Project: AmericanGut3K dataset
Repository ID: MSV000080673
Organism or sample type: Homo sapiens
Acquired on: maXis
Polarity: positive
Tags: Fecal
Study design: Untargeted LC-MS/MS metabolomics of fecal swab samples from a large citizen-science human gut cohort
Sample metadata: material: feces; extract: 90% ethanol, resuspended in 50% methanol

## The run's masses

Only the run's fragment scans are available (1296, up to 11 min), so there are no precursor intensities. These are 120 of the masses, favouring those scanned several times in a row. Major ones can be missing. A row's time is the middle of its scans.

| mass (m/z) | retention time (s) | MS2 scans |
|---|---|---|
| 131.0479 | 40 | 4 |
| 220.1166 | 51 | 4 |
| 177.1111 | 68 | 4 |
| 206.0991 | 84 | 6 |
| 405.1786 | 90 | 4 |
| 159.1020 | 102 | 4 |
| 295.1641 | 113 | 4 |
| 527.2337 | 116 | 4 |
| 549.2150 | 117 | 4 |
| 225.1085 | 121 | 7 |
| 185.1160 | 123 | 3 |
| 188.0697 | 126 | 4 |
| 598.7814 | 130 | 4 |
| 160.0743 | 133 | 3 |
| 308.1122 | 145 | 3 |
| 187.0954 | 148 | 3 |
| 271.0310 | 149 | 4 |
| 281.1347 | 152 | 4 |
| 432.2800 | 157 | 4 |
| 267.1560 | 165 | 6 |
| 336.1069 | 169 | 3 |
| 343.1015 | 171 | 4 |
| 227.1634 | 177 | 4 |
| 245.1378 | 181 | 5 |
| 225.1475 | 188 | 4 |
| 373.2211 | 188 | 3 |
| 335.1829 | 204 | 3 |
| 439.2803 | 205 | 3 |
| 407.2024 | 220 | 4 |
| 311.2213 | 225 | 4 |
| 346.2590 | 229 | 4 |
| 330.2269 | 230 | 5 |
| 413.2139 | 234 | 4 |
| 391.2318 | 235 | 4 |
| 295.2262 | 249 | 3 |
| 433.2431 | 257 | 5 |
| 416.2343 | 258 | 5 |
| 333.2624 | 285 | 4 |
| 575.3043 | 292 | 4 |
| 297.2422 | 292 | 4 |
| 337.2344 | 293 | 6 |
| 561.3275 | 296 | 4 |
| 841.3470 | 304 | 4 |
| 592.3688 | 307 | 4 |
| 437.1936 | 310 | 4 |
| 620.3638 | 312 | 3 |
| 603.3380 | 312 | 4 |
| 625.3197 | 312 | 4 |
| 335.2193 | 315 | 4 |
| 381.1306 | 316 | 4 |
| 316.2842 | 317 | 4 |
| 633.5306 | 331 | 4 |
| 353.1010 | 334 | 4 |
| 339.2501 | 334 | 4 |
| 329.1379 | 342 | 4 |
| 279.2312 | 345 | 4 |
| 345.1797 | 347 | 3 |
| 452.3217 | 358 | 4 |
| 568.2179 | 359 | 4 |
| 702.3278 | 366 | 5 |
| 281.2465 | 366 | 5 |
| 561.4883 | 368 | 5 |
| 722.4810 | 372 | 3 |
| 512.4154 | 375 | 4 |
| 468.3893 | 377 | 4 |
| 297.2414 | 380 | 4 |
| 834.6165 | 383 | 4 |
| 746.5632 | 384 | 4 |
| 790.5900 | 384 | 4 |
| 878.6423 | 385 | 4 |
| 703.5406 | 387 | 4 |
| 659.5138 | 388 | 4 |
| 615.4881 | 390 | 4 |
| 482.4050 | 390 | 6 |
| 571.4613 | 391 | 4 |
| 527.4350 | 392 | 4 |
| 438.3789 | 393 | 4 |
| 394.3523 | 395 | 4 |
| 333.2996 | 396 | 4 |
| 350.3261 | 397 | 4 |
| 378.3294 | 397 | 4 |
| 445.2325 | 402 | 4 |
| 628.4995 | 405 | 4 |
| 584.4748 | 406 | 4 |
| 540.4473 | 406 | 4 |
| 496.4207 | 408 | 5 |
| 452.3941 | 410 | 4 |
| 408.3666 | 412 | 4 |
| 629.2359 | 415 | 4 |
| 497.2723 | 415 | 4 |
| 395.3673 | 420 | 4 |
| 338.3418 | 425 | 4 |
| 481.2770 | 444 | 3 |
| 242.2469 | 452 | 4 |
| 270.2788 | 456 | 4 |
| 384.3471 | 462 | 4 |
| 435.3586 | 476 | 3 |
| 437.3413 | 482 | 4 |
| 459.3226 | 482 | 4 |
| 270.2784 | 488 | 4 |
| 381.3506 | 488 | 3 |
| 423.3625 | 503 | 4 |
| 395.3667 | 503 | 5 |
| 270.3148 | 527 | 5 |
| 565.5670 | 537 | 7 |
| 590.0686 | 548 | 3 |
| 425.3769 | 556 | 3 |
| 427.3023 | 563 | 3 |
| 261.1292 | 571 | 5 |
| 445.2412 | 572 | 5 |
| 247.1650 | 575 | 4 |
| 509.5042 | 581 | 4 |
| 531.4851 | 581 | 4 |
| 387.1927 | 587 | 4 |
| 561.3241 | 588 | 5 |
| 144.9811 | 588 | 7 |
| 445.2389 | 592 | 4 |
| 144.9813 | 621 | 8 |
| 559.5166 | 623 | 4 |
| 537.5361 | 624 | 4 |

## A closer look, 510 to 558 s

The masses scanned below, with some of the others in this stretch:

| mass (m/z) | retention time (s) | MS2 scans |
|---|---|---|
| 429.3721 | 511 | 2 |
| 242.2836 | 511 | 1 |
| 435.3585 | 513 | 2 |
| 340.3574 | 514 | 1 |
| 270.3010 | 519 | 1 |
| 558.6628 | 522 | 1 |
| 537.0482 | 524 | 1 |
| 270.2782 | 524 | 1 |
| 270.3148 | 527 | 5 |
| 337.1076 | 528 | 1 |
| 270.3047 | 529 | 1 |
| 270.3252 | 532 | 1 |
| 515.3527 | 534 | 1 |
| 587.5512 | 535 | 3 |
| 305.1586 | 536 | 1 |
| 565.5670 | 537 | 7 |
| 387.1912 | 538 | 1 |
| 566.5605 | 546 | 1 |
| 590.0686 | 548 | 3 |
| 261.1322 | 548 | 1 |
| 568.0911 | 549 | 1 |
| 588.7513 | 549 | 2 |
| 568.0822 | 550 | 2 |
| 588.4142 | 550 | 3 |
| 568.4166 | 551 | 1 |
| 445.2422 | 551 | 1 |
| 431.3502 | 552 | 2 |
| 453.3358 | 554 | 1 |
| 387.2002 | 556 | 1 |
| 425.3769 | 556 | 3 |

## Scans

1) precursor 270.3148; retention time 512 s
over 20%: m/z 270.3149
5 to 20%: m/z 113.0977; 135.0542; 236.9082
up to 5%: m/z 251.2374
Composition C18H40N+; not identified further.

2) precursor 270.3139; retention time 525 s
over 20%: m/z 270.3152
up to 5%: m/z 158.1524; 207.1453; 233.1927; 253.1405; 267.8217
Ion formula probably C18H40N+. This scan alone may not settle the call.

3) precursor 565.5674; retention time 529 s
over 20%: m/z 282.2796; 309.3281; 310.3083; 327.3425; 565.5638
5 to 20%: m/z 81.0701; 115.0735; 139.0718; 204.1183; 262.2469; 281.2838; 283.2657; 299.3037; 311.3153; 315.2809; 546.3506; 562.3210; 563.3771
[M+H]+ of C36H72N2O2; a weak lead is N-[2-(hexadecanoylamino)ethyl]octadecanamide, CCCCCCCCCCCCCCCCCC(=O)NCCNC(=O)CCCCCCCCCCCCCCC or something close to it. This scan alone may not settle the call.
Peaks: 81.0701 = C6H9+; 281.2838 = C19H37O+; 282.2796 = C18H36NO+; 299.3037 = C18H39N2O+; 310.3083 = C20H40NO+; 565.5638 = C36H73N2O2+ precursor

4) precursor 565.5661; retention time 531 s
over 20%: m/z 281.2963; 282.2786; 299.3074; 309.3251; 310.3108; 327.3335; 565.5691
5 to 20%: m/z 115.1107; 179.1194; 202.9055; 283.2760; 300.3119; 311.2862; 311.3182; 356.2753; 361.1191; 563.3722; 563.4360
Likely N-[2-(hexadecanoylamino)ethyl]octadecanamide, CCCCCCCCCCCCCCCCCC(=O)NCCNC(=O)CCCCCCCCCCCCCCC or a close isomer (C36H72N2O2, [M+H]+).
Peaks: 115.1107 = C7H15O+; 281.2963 = C18H37N2+; 282.2786 = C18H36NO+; 309.3251 = C20H41N2+; 310.3108 = C20H40NO+; 565.5691 = C36H73N2O2+ precursor

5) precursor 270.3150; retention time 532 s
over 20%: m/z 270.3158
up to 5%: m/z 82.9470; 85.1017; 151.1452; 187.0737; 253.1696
Composition C18H40N+; not identified further.

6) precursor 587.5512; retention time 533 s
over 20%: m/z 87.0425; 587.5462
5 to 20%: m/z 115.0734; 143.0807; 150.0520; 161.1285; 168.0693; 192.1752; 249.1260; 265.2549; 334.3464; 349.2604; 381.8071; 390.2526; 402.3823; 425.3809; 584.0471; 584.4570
Appears at about the same time as scan 4, and together they fit one molecule, C36H72N2O2, as [M+H]+ there and [M+Na]+ here. So this ion is probably C36H72N2NaO2+.

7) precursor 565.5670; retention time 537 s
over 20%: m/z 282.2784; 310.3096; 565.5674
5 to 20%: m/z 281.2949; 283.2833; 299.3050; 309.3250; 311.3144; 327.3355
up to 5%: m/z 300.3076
Likely N-[2-(hexadecanoylamino)ethyl]octadecanamide, CCCCCCCCCCCCCCCCCC(=O)NCCNC(=O)CCCCCCCCCCCCCCC or a close isomer (C36H72N2O2, [M+H]+). Likely class: Fatty Acyls.
Peaks: 281.2949 = C18H37N2+; 282.2784 = C18H36NO+; 299.3050 = C18H39N2O+; 309.3250 = C20H41N2+; 310.3096 = C20H40NO+; 327.3355 = C20H43N2O+; 565.5674 = C36H73N2O2+ precursor

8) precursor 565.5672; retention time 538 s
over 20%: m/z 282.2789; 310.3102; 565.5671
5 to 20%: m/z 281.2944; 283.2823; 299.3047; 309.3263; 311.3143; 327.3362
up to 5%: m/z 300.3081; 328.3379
Likely N-[2-(hexadecanoylamino)ethyl]octadecanamide, CCCCCCCCCCCCCCCCCC(=O)NCCNC(=O)CCCCCCCCCCCCCCC or a close isomer (C36H72N2O2, [M+H]+).
Peaks: 281.2944 = C18H37N2+; 282.2789 = C18H36NO+; 299.3047 = C18H39N2O+; 309.3263 = C20H41N2+; 310.3102 = C20H40NO+; 327.3362 = C20H43N2O+; 565.5671 = C36H73N2O2+ precursor

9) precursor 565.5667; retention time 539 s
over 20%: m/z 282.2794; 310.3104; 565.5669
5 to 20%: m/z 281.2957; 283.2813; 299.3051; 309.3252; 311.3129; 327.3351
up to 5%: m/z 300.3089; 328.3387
Likely N-[2-(hexadecanoylamino)ethyl]octadecanamide, CCCCCCCCCCCCCCCCCC(=O)NCCNC(=O)CCCCCCCCCCCCCCC or a close isomer (C36H72N2O2, [M+H]+). Likely class: Fatty Acyls.
Peaks: 281.2957 = C18H37N2+; 282.2794 = C18H36NO+; 299.3051 = C18H39N2O+; 309.3252 = C20H41N2+; 310.3104 = C20H40NO+; 327.3351 = C20H43N2O+; 565.5669 = C36H73N2O2+ precursor

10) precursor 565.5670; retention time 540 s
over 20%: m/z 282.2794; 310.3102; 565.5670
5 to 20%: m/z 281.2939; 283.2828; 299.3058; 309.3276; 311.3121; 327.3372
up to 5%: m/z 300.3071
Likely N-[2-(hexadecanoylamino)ethyl]octadecanamide, CCCCCCCCCCCCCCCCCC(=O)NCCNC(=O)CCCCCCCCCCCCCCC or a close isomer (C36H72N2O2, [M+H]+). Likely class: Fatty Acyls.
Peaks: 281.2939 = C18H37N2+; 282.2794 = C18H36NO+; 299.3058 = C18H39N2O+; 309.3276 = C20H41N2+; 310.3102 = C20H40NO+; 327.3372 = C20H43N2O+; 565.5670 = C36H73N2O2+ precursor

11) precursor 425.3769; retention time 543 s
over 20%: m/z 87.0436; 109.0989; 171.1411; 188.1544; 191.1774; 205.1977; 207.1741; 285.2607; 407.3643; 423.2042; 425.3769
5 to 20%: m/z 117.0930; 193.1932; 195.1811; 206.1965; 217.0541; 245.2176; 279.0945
Ion formula probably C30H49O+. Much of the strong signal is not assigned to this ion.

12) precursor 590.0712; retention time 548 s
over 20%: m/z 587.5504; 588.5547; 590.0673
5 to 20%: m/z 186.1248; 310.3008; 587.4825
Likely inorganic or metal-containing ion.

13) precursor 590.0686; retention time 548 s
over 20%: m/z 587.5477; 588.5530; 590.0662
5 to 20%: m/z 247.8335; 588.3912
Likely inorganic or metal-containing ion. This scan alone may not settle the call.

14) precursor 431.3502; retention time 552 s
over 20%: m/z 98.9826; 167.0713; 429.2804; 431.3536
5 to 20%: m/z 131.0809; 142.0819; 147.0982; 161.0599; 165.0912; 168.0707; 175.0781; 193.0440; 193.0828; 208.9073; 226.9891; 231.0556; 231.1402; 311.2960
Composition C28H47O3+; not identified further. This scan alone may not settle the call.

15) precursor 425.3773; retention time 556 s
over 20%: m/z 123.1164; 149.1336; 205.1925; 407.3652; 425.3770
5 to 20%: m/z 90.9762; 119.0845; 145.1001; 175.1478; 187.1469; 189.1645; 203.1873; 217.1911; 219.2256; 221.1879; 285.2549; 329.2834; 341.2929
Precursor loses H2O to 407.3652. Fragments with one fitting formula: 145.1001 C11H13+, 123.1164 C9H15+, 119.0845 C9H11+. No confident formula. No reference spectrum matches.

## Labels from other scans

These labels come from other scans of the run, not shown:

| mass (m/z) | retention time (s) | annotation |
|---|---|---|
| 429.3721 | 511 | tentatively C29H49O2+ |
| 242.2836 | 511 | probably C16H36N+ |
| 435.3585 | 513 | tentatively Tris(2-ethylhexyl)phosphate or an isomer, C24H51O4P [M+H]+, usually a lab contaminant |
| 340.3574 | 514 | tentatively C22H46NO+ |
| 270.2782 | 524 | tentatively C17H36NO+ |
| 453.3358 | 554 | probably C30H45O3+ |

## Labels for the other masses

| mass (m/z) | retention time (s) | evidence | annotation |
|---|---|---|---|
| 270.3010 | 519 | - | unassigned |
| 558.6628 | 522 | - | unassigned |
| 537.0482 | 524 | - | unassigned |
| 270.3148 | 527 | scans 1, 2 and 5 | probably C18H40N+ |
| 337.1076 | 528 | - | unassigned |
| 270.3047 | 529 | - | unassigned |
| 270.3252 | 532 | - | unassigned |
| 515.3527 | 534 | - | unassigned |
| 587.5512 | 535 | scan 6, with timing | probably [M+Na]+ of the molecule that gives 565.5670 (likely N-[2-(hexadecanoylamino)ethyl]octadecanamide or an isomer), usually a lab contaminant |
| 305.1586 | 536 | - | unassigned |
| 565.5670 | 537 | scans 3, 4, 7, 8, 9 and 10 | likely N-[2-(hexadecanoylamino)ethyl]octadecanamide or an isomer, C36H72N2O2 [M+H]+, usually a lab contaminant |
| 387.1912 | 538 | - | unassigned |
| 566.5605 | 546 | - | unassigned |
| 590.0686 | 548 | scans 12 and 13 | probably an inorganic or metal-containing ion |
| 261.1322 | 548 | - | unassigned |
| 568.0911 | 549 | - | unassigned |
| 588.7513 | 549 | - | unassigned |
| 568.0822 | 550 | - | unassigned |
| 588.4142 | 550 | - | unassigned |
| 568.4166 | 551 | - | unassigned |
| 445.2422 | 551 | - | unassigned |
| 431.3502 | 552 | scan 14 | probably C28H47O3+ |
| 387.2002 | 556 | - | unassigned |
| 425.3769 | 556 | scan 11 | tentatively C30H49O+ (the spectrum may be mixed) |

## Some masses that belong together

- At 537 s, 2 masses probably come from one molecule, likely N-[2-(hexadecanoylamino)ethyl]octadecanamide or an isomer (C36H72N2O2), usually a lab contaminant: 565.5670 [M+H]+ and 587.5512 [M+Na]+.